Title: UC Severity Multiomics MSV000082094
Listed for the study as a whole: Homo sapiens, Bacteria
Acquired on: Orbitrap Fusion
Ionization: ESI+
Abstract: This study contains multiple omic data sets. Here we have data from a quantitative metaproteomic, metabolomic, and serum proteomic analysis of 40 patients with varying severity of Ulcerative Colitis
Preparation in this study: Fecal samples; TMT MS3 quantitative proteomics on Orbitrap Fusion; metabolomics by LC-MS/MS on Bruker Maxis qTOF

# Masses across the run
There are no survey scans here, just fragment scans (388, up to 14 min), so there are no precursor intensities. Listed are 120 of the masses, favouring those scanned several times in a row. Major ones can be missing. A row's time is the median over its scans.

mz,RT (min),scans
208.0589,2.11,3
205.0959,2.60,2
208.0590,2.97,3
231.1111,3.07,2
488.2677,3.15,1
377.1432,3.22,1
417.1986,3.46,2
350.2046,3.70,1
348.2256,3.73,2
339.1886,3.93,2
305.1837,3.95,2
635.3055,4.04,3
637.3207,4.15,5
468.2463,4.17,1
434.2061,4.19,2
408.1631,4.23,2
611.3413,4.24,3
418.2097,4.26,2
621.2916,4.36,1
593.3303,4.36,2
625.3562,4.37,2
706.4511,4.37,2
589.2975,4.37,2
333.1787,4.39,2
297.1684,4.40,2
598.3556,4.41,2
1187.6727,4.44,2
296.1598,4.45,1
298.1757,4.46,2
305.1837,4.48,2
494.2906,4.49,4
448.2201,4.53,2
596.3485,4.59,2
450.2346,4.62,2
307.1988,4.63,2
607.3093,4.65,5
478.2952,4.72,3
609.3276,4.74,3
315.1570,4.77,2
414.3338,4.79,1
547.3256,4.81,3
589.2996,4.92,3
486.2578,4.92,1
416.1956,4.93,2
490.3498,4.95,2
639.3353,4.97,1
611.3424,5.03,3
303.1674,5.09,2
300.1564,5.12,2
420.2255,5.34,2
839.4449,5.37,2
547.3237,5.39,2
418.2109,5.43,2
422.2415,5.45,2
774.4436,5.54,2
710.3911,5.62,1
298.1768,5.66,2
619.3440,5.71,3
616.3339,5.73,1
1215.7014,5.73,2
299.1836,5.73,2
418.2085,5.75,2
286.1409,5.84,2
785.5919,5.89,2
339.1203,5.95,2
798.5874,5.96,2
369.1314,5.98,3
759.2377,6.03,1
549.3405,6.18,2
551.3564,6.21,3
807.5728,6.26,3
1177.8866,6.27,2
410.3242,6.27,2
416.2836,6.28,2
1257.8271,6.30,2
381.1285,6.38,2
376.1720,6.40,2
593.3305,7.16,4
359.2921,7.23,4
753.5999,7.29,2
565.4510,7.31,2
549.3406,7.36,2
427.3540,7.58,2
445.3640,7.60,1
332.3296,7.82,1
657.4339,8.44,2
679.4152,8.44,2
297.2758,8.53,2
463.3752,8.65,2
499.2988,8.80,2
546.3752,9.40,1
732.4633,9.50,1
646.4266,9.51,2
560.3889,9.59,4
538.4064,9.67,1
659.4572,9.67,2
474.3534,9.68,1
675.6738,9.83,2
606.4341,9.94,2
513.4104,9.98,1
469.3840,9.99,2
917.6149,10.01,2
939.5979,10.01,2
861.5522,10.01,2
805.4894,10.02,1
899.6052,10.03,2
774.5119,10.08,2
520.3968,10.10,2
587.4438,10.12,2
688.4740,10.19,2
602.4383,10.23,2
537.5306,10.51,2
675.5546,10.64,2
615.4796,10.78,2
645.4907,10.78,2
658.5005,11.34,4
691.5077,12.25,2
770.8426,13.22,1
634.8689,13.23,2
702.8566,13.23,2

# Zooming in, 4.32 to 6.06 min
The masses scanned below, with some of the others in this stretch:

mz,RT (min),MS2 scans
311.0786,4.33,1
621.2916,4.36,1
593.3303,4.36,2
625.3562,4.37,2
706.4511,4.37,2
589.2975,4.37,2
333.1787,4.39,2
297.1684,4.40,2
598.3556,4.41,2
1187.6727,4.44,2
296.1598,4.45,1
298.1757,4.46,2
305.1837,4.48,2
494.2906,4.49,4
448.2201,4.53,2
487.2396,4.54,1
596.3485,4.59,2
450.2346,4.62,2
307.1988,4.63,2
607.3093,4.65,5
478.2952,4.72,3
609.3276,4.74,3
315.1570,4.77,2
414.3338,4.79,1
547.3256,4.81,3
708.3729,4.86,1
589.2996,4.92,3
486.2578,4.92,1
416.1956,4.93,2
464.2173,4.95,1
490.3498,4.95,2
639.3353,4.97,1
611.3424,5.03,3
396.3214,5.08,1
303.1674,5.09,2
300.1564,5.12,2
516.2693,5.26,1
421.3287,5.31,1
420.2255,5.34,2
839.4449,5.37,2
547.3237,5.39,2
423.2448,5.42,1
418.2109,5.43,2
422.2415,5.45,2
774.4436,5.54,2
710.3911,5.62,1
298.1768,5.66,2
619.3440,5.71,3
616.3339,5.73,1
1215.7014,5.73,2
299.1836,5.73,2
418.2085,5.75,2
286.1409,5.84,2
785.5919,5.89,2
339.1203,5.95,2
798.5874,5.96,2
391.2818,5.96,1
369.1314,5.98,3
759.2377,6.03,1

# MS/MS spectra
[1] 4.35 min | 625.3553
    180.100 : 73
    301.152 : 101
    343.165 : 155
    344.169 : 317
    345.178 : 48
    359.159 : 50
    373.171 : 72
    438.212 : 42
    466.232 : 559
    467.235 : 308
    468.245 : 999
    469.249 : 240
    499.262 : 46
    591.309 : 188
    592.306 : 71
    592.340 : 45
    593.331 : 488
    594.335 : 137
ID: C34H49N4O7+; most likely C34H48N4O7 as [M+H]+. No structure assigned.
Peak formulas, by exact mass:
  m/z 180.100 C10H14NO2+
  m/z 301.152 C17H21N2O3+
  m/z 344.169 C16H26NO7+
  m/z 345.178 C19H25N2O4+
  m/z 359.159 C19H23N2O5+
  m/z 468.245 C26H34N3O5+
  m/z 499.262 C29H39O7+
  m/z 593.331 C33H45N4O6+

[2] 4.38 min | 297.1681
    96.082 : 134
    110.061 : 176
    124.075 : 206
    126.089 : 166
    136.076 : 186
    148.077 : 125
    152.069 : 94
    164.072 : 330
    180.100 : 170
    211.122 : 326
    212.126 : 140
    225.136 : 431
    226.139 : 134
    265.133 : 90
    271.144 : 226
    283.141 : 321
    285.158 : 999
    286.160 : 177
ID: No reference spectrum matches. Formula: undetermined. Low-mass fragments fit 136.076 C8H10NO+, 110.061 C6H8NO+. Possible markers: 136.076 (tyrosine immonium).

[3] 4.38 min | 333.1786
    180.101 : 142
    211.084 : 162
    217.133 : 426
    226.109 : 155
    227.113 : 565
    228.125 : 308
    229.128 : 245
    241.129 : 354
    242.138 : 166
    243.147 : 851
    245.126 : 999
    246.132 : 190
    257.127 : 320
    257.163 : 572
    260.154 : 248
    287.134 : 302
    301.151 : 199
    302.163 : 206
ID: C18H25N2O4+; most likely C18H24N2O4 as [M+H]+. No structure assigned.
Peak formulas, by exact mass:
  m/z 180.101 C10H14NO2+
  m/z 217.133 C13H17N2O+
  m/z 242.138 C12H20NO4+
  m/z 243.147 C15H19N2O+
  m/z 245.126 C14H17N2O2+
  m/z 257.127 C15H17N2O2+
  m/z 257.163 C16H21N2O+
  m/z 301.151 C17H21N2O3+

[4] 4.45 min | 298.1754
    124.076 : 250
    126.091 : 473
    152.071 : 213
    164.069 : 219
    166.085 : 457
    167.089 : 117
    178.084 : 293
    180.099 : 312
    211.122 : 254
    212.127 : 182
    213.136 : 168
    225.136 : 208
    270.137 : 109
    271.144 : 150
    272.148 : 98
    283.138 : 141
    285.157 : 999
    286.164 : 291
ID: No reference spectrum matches. Formula: undetermined. Low-mass fragments fit 152.071 C8H10NO2+, 124.076 C7H10NO+.

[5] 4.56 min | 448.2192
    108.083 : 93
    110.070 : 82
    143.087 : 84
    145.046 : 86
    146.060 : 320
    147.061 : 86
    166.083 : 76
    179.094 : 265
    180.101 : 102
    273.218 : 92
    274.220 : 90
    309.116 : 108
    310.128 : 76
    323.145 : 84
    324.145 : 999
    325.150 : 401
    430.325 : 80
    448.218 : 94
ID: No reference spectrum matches. Formula: undetermined.

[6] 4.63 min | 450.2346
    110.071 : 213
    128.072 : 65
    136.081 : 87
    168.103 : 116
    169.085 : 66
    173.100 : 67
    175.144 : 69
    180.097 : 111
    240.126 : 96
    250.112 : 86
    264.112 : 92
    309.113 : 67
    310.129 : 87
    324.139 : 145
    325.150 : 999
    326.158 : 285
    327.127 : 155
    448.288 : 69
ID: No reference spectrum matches. Formula: undetermined.

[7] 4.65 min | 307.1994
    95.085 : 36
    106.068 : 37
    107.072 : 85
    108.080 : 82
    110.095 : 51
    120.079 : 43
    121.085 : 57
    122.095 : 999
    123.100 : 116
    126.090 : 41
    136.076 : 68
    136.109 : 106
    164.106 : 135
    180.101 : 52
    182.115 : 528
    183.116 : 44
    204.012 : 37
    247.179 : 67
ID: Tentative composition C17H27N2O3+.
Peak formulas, by exact mass:
  m/z 108.080 C7H10N+
  m/z 110.095 C7H12N+
  m/z 120.079 C8H10N+
  m/z 121.085 C5H13O3+
  m/z 122.095 C8H12N+
  m/z 126.090 C7H12NO+
  m/z 136.076 C8H10NO+
  m/z 164.106 C10H14NO+
  m/z 180.101 C10H14NO2+
  m/z 182.115 C10H16NO2+
  m/z 183.116 C14H15+
  m/z 247.179 C15H23N2O+

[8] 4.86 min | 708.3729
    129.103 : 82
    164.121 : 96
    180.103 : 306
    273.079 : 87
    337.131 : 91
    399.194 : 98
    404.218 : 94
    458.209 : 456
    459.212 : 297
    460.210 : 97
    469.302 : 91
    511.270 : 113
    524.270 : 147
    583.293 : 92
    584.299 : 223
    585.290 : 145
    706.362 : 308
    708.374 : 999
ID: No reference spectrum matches. Formula: undetermined.

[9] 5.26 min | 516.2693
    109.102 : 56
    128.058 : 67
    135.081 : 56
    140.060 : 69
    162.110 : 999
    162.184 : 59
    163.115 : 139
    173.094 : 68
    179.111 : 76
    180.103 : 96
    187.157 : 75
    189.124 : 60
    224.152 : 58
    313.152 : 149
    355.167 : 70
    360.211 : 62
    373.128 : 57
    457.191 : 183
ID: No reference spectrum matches. Formula: undetermined. Low-mass fragments fit 135.081 C9H11O+, 109.102 C8H13+.

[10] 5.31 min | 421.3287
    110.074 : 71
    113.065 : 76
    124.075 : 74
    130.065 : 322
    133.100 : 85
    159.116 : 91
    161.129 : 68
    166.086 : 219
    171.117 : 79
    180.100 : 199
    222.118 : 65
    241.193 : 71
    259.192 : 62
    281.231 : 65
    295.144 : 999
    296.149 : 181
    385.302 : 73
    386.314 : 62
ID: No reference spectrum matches. Formula: undetermined. Low-mass fragments fit 159.116 C12H15+, 133.100 C10H13+, 130.065 C9H8N+. Possible markers: 130.065 (indole methylene).

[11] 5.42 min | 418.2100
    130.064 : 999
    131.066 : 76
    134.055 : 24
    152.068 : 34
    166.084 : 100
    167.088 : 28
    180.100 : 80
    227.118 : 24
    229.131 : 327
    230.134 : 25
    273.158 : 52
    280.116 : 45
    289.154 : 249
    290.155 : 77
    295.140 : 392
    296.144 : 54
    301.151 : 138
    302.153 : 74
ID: C25H28N3O3+; most likely C25H27N3O3 as [M+H]+. No structure assigned.
Peak formulas, by exact mass:
  m/z 130.064 C9H8N+
  m/z 166.084 C9H12NO2+
  m/z 180.100 C10H14NO2+
  m/z 229.131 C14H17N2O+
  m/z 273.158 C16H21N2O2+
  m/z 289.154 C16H21N2O3+
  m/z 295.140 C18H19N2O2+
  m/z 301.151 C17H21N2O3+
  m/z 302.153 C21H20NO+

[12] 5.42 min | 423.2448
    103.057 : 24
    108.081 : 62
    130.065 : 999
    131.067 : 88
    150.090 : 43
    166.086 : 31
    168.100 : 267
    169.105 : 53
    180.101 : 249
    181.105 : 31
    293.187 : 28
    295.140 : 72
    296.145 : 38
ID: C25H32N3O3+; most likely C25H31N3O3 as [M+H]+. No structure assigned. What was isolated is the M+1 isotope of that ion.

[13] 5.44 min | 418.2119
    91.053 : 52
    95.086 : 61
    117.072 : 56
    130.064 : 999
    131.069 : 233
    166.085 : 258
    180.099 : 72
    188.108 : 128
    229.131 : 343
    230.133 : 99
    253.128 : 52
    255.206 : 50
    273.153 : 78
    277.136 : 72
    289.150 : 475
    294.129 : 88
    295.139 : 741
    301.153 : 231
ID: C25H28N3O3+; most likely C25H27N3O3 as [M+H]+. No structure assigned. A better scan would help confirm this.
Peak formulas, by exact mass:
  m/z 91.053 C7H7+
  m/z 95.086 C7H11+
  m/z 130.064 C9H8N+
  m/z 166.085 C9H12NO2+
  m/z 229.131 C14H17N2O+
  m/z 301.153 C17H21N2O3+

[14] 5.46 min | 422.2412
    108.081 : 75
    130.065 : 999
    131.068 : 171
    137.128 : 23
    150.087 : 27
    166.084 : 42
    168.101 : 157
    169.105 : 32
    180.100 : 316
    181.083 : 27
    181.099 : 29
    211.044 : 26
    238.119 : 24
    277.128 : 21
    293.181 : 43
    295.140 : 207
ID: Tentative composition C25H32N3O3+.
Peak formulas, by exact mass:
  m/z 108.081 C7H10N+
  m/z 130.065 C9H8N+
  m/z 166.084 C9H12NO2+
  m/z 168.101 C9H14NO2+
  m/z 180.100 C10H14NO2+
  m/z 295.140 C18H19N2O2+

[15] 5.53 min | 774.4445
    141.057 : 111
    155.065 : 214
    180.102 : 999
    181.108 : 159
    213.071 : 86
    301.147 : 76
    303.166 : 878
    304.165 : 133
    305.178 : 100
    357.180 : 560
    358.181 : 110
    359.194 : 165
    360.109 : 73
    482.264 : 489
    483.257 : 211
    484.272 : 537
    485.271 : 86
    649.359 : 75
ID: Tentative composition C43H60N5O8+.
Peak formulas, by exact mass:
  m/z 155.065 C3H11N2O5+
  m/z 180.102 C10H14NO2+
  m/z 213.071 C5H13N2O7+
  m/z 301.147 C12H21N4O5+
  m/z 303.166 C12H23N4O5+
  m/z 305.178 C12H25N4O5+
  m/z 359.194 C20H27N2O4+
  m/z 483.257 C26H35N4O5+
  m/z 484.272 C22H38N5O7+
  m/z 485.271 C26H37N4O5+

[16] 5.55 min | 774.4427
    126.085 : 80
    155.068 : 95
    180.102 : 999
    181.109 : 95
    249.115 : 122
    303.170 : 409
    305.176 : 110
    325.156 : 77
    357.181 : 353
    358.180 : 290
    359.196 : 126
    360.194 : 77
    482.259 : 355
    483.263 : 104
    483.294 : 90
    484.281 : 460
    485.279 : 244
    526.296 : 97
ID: Tentative composition C43H60N5O8+.
Peak formulas, by exact mass:
  m/z 180.102 C10H14NO2+
  m/z 358.180 C24H24NO2+
  m/z 360.194 C24H26NO2+
  m/z 485.279 C31H37N2O3+

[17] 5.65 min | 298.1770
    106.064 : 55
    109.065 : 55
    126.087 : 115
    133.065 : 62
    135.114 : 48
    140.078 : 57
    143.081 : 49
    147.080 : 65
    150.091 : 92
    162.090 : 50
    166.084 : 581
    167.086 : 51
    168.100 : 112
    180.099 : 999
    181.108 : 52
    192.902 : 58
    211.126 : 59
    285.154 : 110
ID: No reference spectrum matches. Formula: undetermined. Low-mass fragments fit 150.091 C9H12NO+, 109.065 C7H9O+.

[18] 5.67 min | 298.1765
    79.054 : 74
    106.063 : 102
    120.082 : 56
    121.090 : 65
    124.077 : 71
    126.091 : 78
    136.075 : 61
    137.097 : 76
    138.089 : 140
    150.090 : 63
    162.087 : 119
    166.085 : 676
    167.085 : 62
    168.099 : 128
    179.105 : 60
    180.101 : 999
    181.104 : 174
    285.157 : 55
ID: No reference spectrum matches. Ranked ion formulas (unconfirmed): C19H24NO2+ 0.39. Low-mass fragments fit 136.075 C8H10NO+, 126.091 C7H12NO+, 79.054 C6H7+.

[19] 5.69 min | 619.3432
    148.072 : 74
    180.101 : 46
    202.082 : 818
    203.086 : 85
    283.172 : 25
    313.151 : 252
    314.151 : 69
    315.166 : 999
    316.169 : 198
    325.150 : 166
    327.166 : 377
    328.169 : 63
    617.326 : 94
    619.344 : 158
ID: [M+Na]+ of C33H48N4O6, probably Stercobilinogen, CCC1C(=O)NC(Cc2[nH]c(Cc3[nH]c(CC4NC(=O)C(C)C4CC)c(C)c3CCC(=O)O)c(CCC(=O)O)c2C)C1C.
Structure candidates for C33H48N4O6 [M+Na]+, most likely first:
  0.75 Stercobilinogen, CCC1C(=O)NC(Cc2[nH]c(Cc3[nH]c(CC4NC(=O)C(C)C4CC)c(C)c3CCC(=O)O)c(CCC(=O)O)c2C)C1C
  0.25 not listed
Peak formulas, by exact mass:
  m/z 180.101 C10H14NO2+
  m/z 619.344 precursor

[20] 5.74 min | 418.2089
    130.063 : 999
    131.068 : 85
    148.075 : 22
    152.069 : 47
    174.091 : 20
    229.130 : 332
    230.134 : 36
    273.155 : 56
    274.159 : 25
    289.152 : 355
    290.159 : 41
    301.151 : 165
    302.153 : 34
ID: C25H28N3O3+; most likely C25H27N3O3 as [M+H]+. No structure assigned.
Peak formulas, by exact mass:
  m/z 130.063 C9H8N+
  m/z 152.069 C8H10NO2+
  m/z 289.152 C16H21N2O3+
  m/z 301.151 C17H21N2O3+

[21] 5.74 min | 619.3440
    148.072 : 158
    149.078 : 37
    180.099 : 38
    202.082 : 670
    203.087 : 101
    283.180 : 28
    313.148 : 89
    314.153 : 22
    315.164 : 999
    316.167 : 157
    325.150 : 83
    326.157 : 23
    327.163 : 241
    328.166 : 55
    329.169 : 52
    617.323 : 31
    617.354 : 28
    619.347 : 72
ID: [M+Na]+ of C33H48N4O6, probably Stercobilinogen, CCC1C(=O)NC(Cc2[nH]c(Cc3[nH]c(CC4NC(=O)C(C)C4CC)c(C)c3CCC(=O)O)c(CCC(=O)O)c2C)C1C.
Structure candidates for C33H48N4O6 [M+Na]+, most likely first:
  0.75 Stercobilinogen, CCC1C(=O)NC(Cc2[nH]c(Cc3[nH]c(CC4NC(=O)C(C)C4CC)c(C)c3CCC(=O)O)c(CCC(=O)O)c2C)C1C
  0.25 not listed

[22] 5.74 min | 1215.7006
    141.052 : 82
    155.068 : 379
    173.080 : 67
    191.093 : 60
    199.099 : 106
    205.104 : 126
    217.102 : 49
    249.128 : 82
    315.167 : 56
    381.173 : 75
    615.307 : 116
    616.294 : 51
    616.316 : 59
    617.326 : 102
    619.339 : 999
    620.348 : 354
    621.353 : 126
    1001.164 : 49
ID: Appears at about the same time as scan 19, and the two masses fit one molecule, C33H48N4O6, as [M+Na]+ there and [2M+Na]+ here. So this ion is probably C66H96N8NaO12+.

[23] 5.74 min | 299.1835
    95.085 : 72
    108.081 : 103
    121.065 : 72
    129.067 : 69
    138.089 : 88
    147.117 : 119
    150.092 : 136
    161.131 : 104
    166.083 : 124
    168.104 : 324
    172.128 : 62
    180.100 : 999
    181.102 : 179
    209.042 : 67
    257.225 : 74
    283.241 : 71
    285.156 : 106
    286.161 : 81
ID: Tentative composition C16H27O5+.

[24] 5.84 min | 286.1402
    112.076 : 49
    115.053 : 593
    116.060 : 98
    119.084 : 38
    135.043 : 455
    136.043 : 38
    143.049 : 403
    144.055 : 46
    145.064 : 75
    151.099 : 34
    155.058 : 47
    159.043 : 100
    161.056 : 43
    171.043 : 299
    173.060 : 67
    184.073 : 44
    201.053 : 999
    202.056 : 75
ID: Ion formula C17H20NO3+; adduct and structure open. Likely class: Benzodioxoles.
Peak formulas, by exact mass:
  m/z 112.076 C6H10NO+
  m/z 115.053 C9H7+
  m/z 135.043 C8H7O2+
  m/z 143.049 C10H7O+
  m/z 145.064 C10H9O+
  m/z 159.043 C10H7O2+
  m/z 171.043 C11H7O2+
  m/z 173.060 C11H9O2+
  m/z 201.053 C12H9O3+

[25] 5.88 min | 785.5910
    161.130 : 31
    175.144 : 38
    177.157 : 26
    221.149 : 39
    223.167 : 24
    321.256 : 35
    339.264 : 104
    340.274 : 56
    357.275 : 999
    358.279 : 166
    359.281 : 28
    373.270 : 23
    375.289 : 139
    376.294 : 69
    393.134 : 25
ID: Ion formula C48H81O8+; adduct and structure open. Likely class: Steroids and steroid derivatives.
Peak formulas, by exact mass:
  m/z 339.264 C24H35O+
  m/z 357.275 C24H37O2+
  m/z 375.289 C24H39O3+

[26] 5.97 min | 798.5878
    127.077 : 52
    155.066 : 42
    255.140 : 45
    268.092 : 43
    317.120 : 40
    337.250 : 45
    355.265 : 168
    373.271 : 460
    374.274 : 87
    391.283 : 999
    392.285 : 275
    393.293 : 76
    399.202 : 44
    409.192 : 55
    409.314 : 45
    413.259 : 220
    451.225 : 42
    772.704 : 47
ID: Tentative composition C48H80NO8+. Another ion of the same compound would help confirm this.
Peak formulas, by exact mass:
  m/z 317.120 C14H21O8+
  m/z 337.250 C24H33O+
  m/z 373.271 C24H37O3+
  m/z 391.283 C24H39O4+
  m/z 409.314 C21H45O7+

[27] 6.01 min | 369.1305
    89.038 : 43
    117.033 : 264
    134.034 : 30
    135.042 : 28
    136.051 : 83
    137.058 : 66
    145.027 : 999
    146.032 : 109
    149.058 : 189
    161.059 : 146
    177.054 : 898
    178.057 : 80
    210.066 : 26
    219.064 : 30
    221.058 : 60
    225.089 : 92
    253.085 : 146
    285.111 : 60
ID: C21H20O6, seen as [M+H]+. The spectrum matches curcumin, COc1cc(C=CC(=O)CC(=O)C=Cc2ccc(O)c(OC)c2)ccc1O (MSI level 2). (Diarylheptanoids).
Peak formulas, by exact mass:
  m/z 117.033 C8H5O+
  m/z 137.058 C8H9O2+
  m/z 145.027 C9H5O2+
  m/z 149.058 C9H9O2+ from *C=Cc1ccc(O)c(OC)c1
  m/z 161.059 C10H9O2+
  m/z 177.054 C10H9O3+ feruloyl acylium
  m/z 219.064 C12H11O4+ from *C(=O)CC(=O)C=Cc1ccc(O)c(OC)c1
  m/z 221.058 C15H9O2+
  m/z 225.089 C15H13O2+
  m/z 253.085 C16H13O3+
  m/z 285.111 C17H17O4+

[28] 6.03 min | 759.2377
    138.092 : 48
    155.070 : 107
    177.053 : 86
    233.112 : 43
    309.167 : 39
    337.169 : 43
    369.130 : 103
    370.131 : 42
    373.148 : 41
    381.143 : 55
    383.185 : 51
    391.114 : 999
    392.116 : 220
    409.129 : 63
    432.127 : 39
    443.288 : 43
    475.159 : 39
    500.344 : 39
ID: Elutes with scan 27, and together they fit one molecule, C21H20O6, as [M+H]+ there and [2M+Na]+ here. So this ion is probably C42H40NaO12+.
Peak formulas, by exact mass:
  m/z 155.070 C8H11O3+
  m/z 177.053 C10H9O3+
  m/z 233.112 C12H18NaO3+
  m/z 373.148 C17H25O9+
  m/z 383.185 C23H27O5+

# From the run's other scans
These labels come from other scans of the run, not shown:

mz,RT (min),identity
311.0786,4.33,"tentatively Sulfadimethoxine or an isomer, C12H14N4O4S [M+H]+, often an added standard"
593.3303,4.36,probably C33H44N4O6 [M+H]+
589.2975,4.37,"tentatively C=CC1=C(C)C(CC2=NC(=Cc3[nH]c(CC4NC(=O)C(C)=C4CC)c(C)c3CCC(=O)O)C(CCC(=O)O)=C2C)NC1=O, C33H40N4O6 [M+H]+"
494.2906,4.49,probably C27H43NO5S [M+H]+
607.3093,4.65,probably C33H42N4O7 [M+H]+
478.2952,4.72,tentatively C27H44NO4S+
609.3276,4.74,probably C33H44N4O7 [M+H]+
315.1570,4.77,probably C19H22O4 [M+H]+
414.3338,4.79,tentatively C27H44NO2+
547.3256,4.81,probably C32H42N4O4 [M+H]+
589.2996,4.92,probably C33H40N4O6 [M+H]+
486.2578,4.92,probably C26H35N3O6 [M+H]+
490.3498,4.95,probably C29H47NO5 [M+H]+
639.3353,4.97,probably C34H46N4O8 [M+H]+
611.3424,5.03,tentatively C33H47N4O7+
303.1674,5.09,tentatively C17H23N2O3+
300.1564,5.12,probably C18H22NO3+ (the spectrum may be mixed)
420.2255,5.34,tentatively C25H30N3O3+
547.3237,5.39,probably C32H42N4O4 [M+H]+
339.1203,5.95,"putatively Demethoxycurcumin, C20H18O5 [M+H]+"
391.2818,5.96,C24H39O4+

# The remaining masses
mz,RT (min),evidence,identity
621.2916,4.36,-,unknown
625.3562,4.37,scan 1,probably C34H48N4O7 [M+H]+
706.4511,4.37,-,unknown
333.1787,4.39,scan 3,probably C18H24N2O4 [M+H]+
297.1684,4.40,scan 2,unknown
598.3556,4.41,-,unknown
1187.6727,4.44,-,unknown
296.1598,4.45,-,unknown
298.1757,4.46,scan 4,unknown
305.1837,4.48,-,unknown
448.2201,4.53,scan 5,unknown
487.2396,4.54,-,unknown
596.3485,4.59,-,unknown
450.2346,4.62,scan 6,unknown
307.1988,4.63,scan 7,tentatively C17H27N2O3+
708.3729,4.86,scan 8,unknown
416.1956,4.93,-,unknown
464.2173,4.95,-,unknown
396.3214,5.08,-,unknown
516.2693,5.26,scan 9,unknown
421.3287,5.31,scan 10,unknown
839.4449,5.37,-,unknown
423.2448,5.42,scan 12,perhaps an isotope peak of C25H32N3O3+
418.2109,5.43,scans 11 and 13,probably C25H27N3O3 [M+H]+
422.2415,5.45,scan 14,tentatively C25H32N3O3+
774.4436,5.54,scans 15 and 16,tentatively C43H60N5O8+
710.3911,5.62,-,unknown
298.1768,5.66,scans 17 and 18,unknown
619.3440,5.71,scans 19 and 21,"likely Stercobilinogen, C33H48N4O6 [M+Na]+"
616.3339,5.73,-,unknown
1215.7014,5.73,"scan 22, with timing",probably [2M+Na]+ of the molecule that gives 619.3440 (likely Stercobilinogen)
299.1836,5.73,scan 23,tentatively C16H27O5+
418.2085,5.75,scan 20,probably C25H27N3O3 [M+H]+
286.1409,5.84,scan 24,C17H20NO3+
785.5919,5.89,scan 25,C48H81O8+
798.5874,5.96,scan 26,tentatively C48H80NO8+
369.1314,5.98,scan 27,"putatively curcumin, C21H20O6 [M+H]+"
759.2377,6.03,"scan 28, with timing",probably [2M+Na]+ of the molecule that gives 369.1314 (putatively curcumin)

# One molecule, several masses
- At 5.71 min, 2 masses probably come from one molecule, likely Stercobilinogen (C33H48N4O6): 619.3440 [M+Na]+ and 1215.7014 [2M+Na]+.
- At 5.98 min, 2 masses probably come from one molecule, putatively curcumin (C21H20O6): 369.1314 [M+H]+ and 759.2377 [2M+Na]+.